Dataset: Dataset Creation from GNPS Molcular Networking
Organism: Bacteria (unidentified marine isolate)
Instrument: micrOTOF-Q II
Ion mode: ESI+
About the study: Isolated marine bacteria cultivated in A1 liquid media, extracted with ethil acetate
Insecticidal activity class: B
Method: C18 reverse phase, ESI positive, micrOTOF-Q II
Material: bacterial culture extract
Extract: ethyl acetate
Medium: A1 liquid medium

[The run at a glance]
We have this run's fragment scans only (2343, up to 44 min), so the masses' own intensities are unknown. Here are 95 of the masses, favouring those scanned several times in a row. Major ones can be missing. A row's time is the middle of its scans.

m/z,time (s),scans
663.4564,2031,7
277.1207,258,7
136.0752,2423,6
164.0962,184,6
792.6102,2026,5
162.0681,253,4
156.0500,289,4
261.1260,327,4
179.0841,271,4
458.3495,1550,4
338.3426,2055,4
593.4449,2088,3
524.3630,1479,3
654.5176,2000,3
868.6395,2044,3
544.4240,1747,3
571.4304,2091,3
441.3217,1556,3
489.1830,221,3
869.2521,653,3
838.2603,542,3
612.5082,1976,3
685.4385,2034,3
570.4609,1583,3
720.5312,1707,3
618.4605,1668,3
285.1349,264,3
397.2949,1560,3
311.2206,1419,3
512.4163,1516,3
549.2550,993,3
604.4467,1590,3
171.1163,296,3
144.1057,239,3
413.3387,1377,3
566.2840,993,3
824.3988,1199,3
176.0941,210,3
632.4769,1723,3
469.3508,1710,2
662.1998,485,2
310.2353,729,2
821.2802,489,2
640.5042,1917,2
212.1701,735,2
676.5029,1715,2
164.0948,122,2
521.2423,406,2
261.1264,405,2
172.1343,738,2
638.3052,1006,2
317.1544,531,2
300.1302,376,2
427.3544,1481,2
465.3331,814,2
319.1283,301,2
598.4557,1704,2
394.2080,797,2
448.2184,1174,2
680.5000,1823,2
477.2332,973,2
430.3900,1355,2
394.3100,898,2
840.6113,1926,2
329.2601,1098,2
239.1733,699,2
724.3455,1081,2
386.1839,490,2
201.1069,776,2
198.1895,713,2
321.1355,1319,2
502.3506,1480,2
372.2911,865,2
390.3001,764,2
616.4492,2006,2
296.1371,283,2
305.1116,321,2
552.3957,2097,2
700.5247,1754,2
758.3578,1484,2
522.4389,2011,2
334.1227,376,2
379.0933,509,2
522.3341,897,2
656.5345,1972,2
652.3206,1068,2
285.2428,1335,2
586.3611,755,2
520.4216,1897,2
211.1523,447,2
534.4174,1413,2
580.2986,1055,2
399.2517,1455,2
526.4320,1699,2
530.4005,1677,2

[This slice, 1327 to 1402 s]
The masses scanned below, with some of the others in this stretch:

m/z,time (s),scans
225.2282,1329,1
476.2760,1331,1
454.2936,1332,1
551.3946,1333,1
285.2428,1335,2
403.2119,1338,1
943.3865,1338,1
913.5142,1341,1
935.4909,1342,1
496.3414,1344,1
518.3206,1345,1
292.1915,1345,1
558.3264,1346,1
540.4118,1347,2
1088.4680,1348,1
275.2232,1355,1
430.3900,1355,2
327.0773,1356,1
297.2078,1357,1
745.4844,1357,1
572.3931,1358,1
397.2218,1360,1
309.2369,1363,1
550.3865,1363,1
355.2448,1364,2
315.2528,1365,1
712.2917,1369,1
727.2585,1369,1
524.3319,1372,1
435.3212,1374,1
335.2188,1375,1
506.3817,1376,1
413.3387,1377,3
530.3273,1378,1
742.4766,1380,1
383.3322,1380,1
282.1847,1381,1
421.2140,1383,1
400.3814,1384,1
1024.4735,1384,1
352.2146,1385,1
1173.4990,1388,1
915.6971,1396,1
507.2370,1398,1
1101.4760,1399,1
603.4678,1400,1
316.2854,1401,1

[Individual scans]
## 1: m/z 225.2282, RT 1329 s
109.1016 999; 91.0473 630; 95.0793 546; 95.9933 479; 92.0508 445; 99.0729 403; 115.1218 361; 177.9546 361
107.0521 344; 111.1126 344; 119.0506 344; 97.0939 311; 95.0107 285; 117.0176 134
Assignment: No confident match or formula.

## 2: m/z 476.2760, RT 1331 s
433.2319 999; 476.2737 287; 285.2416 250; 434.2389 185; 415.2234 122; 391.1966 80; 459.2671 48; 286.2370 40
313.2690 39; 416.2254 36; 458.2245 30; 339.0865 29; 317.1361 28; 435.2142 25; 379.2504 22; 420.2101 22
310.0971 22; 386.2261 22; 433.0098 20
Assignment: Likely the lipid LPE 16:0 (C21H44NO7P, [M+Na]+). Confidence 0.82.
Peak assignments:
285.2416 C17H33O3+
286.2370 C16H32NO3+
415.2234 C19H37NaO6P+ (loss of C2H7NO)
433.2319 C19H39NaO7P+ (loss of C2H5N)
476.2737 C21H44NNaO7P+ precursor

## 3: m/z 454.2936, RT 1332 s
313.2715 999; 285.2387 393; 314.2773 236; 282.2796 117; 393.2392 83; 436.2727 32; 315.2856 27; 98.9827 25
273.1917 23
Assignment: Appears at about the same time as scan 2, and the two masses fit one molecule, C21H44NO7P, as [M+Na]+ there and [M+H]+ here. Fragments are those of a lysophosphatidylethanolamine. Mass fits LPE 16:0, C21H44NO7P, as [M+H]+.
Peak assignments:
282.2796 C18H36NO+
285.2387 C17H33O3+
313.2715 C19H37O3+
393.2392 C19H38O6P+ (loss of C2H7NO)

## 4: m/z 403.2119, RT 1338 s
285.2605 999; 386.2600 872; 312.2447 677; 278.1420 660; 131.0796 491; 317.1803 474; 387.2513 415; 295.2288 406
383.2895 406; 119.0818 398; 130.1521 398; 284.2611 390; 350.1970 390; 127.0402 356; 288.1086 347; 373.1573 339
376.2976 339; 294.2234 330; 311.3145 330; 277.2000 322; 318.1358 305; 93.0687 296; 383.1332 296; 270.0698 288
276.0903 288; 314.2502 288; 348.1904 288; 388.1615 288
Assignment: Small ions: 131.0796 C5H11N2O2+.

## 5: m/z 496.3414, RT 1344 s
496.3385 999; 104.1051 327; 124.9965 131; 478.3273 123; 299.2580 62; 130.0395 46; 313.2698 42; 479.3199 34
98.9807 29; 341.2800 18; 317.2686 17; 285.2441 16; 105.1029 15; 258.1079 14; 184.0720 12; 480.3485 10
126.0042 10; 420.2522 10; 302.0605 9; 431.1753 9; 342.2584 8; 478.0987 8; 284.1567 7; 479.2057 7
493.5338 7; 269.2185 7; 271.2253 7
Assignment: Composition C24H51NO7P+; not identified further. Confidence 0.98. Class: Glycerophospholipids.
Peak assignments:
104.1051 C5H14NO+
258.1079 C8H21NO6P+
285.2441 C17H33O3+
299.2580 C18H35O3+
313.2698 C19H37O3+
317.2686 C18H37O4+
478.3273 C24H49NO6P+ (loss of H2O)
496.3385 C24H51NO7P+ precursor

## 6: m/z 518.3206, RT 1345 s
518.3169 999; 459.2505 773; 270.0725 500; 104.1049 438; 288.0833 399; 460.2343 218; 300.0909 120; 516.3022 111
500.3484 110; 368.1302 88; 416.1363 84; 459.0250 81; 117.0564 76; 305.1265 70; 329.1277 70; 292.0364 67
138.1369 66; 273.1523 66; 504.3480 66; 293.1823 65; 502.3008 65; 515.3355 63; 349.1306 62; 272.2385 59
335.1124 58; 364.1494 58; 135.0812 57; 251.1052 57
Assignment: Tentatively the lipid LPC 16:0 (C24H50NO7P, [M+Na]+). This ion alone may not settle the call. Confidence 0.65.
Peak assignments:
104.1049 C5H14NO+
135.0812 C9H11O+
272.2385 C19H30N+
364.1494 C13H28NNaO7P+
459.2505 C21H41NaO7P+ (loss of C3H9N)
518.3169 C24H50NNaO7P+ precursor

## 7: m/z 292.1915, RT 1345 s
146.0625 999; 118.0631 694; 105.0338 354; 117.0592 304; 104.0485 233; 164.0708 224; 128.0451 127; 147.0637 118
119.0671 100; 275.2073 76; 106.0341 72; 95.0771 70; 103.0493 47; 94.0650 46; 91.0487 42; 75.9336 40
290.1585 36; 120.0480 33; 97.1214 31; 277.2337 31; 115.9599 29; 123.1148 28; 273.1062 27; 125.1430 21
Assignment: Ion formula probably C17H26NO3+. Confidence 0.58.
Peak assignments:
94.0650 C6H8N+
104.0485 C7H6N+
105.0338 C7H5O+
118.0631 C8H8N+
164.0708 C9H10NO2+

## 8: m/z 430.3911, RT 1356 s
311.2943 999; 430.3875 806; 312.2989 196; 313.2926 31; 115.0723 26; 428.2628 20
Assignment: Tentatively bis(2-hydroxyethyl)-methyl-(2-octadecanoyloxyethyl)azanium, CCCCCCCCCCCCCCCCCC(=O)OCC[N+](C)(CCO)CCO or a related isomer (C25H52NO4, [M]+). Confidence 0.62.
Peak assignments:
311.2943 C20H39O2+
430.3875 C25H52NO4+ precursor

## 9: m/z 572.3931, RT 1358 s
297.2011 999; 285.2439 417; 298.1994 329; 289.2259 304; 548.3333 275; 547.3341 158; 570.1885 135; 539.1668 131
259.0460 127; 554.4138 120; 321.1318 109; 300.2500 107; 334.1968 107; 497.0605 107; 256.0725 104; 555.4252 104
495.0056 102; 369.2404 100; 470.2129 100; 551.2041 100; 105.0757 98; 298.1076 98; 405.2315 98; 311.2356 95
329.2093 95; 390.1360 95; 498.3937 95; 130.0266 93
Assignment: Tentative formulas, best first: C34H54NO6+ 0.09.

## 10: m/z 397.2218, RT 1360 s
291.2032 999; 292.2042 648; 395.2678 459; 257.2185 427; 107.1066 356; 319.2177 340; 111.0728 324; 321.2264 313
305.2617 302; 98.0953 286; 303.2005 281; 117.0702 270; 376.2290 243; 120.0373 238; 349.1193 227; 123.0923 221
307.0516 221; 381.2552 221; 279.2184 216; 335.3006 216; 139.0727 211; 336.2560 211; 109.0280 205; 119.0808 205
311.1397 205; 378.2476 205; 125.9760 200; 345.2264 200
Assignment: Small ions: 123.0923 C7H11N2+, 98.0953 C6H12N+.

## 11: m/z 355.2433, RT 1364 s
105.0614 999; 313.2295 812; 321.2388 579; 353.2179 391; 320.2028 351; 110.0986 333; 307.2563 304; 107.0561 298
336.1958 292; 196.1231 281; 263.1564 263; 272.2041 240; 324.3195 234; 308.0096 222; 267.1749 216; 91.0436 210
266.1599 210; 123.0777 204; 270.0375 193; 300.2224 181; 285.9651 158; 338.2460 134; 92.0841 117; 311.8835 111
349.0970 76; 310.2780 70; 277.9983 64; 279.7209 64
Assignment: Mass differences fit H2O + NH3 to 320.2028, C2H2O to 313.2295.

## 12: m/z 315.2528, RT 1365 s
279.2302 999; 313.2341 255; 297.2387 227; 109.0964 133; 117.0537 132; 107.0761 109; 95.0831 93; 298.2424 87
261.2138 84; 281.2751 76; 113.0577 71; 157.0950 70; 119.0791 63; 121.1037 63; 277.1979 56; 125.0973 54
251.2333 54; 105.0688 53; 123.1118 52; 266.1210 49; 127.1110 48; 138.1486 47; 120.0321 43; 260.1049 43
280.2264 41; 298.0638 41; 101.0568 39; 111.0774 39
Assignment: Ion C18H35O4+, likely [M+H]+ of C18H34O4; structure open. Confidence 0.84.
Peak assignments:
105.0688 C8H9+
113.0577 C6H9O2+
117.0537 C5H9O3+
125.0973 C8H13O+
127.1110 C8H15O+
251.2333 C17H31O+ (loss of CH2O2 + H2O)
279.2302 C18H31O2+ (loss of 2 H2O)
297.2387 C18H33O3+ (loss of H2O)

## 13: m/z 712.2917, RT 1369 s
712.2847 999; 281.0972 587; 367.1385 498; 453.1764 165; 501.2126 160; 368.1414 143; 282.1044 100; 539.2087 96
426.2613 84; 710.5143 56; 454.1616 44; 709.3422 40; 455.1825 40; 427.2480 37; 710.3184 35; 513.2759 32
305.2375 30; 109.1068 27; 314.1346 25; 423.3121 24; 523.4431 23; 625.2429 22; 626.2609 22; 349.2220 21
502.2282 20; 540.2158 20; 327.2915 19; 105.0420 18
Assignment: Tentative formulas, best first: C44H42NO8+ 0.21.

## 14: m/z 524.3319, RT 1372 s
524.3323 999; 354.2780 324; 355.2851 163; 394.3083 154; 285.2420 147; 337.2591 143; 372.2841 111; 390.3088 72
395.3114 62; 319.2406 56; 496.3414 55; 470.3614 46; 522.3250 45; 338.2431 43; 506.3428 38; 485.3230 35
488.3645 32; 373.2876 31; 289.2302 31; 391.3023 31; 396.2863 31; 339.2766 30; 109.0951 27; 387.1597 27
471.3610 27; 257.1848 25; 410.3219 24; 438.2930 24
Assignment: Tentative formulas, best first: C25H51NO8P+ 0.12.

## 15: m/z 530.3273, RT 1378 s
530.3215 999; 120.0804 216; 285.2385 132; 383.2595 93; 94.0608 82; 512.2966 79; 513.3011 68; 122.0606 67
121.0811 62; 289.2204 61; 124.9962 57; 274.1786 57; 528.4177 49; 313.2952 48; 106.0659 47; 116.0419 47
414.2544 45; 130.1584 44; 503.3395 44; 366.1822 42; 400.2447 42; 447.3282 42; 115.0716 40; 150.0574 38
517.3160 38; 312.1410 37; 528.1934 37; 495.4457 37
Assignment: Level 4: C23H44N7O7+.
Peak assignments:
106.0659 C7H8N+
120.0804 C8H10N+
122.0606 C7H8NO+
124.9962 C4HN2O3+
130.1584 C8H20N+
289.2204 C13H29N4O3+
313.2952 C17H37N4O+
447.3282 C20H43N6O5+ (loss of C3HNO2)
513.3011 C23H41N6O7+ (loss of NH3)
530.3215 C23H44N7O7+ precursor

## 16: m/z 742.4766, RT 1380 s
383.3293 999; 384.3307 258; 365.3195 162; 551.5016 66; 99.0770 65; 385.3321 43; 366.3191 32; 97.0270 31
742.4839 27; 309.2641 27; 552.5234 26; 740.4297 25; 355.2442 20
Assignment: Ion C39H68NO12+, likely [M+NH4]+ of C39H64O12; structure open. Confidence 0.81. Class: Steroids and steroid derivatives.
Peak assignments:
365.3195 C27H41+
383.3293 C27H43O+
Candidates for C39H64O12 [M+NH4]+, with the chance of each:
1-Hydroxyvitamin D3 cellobioside, C=C1C(=CC=C2CCCC3(C)C2CCC3C(C)CCCC(C)C)CC(OC2OC(CO)C(OC3OC(CO)C(O)C(O)C3O)C(O)C2O)CC1O 24%
other 76%

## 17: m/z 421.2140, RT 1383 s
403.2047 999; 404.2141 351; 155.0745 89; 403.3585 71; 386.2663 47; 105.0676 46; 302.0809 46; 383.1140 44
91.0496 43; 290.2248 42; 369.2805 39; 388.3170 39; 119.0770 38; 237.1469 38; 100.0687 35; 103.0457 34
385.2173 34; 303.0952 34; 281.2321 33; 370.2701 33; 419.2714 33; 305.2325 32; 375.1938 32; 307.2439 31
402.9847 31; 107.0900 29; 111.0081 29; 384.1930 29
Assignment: Tentative formulas, best first: C22H33N2O4S+ 0.12.

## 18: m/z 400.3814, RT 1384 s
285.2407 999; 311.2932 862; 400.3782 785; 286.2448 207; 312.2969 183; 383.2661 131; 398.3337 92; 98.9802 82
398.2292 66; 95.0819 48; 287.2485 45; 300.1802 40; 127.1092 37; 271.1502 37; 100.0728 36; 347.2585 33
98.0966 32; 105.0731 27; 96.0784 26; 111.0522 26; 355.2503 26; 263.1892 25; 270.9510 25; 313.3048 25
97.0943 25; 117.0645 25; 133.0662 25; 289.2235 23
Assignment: Ion C24H50NO3+, likely [M]+ of C24H50NO3; structure open. A better scan would help confirm this. Confidence 0.74.
Peak assignments:
285.2407 C17H33O3+
311.2932 C20H39O2+ (loss of C4H11NO)
400.3782 C24H50NO3+ precursor
Candidates for C24H50NO3 [M]+, with the chance of each:
2-hydroxyethyl-dimethyl-(2-octadecanoyloxyethyl)azanium, CCCCCCCCCCCCCCCCCC(=O)OCC[N+](C)(C)CCO 41%
other 59%

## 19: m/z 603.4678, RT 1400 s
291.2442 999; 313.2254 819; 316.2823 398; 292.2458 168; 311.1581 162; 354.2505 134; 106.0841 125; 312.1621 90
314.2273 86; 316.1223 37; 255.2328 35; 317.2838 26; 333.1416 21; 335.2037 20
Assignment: Ion formula probably C36H60N4NaO2+. Confidence 0.63.
Peak assignments:
291.2442 C18H31N2O+

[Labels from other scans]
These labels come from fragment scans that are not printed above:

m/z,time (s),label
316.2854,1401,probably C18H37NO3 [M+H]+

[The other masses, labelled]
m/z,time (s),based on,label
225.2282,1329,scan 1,not assigned
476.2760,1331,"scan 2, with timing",probably [M+Na]+ of the molecule that gives 454.2936 (LPE 16:0)
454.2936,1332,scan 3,"LPE 16:0, C21H44NO7P [M+H]+"
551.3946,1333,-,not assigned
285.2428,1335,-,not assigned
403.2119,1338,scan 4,not assigned
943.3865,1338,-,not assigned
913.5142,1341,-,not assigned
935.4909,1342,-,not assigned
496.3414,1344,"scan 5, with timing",probably [M+H]+ of the molecule that gives 518.3206 (tentatively LPC 16:0)
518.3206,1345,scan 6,"tentatively LPC 16:0, C24H50NO7P [M+Na]+"
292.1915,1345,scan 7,tentatively C17H26NO3+
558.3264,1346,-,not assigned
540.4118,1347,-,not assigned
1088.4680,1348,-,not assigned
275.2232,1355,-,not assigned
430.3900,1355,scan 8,"tentatively bis(2-hydroxyethyl)-methyl-(2-octadecanoyloxyethyl)azanium or an isomer, C25H52NO4 [M]+, usually a lab contaminant"
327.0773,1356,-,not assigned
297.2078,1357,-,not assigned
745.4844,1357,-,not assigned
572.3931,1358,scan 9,not assigned
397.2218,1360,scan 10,not assigned
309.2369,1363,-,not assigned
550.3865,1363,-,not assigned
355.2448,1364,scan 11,not assigned
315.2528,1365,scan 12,probably C18H34O4 [M+H]+
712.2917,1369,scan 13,not assigned
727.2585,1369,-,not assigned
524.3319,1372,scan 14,not assigned
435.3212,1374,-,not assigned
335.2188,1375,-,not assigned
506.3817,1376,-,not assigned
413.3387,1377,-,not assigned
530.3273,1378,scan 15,C23H44N7O7+
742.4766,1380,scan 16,probably C39H64O12 [M+NH4]+
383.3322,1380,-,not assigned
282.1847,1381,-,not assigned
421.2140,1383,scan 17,not assigned
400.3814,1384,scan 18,probably C24H50NO3 [M]+
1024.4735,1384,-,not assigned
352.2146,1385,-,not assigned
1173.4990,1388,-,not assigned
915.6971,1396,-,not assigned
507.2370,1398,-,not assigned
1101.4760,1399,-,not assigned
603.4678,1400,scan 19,tentatively C36H60N4NaO2+

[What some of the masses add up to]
- At 1332 s, 2 masses probably come from one molecule, LPE 16:0 (C21H44NO7P): 454.2936 [M+H]+ and 476.2760 [M+Na]+.
- At 1345 s, 2 masses probably come from one molecule, tentatively LPC 16:0 (C24H50NO7P): 518.3206 [M+Na]+ and 496.3414 [M+H]+.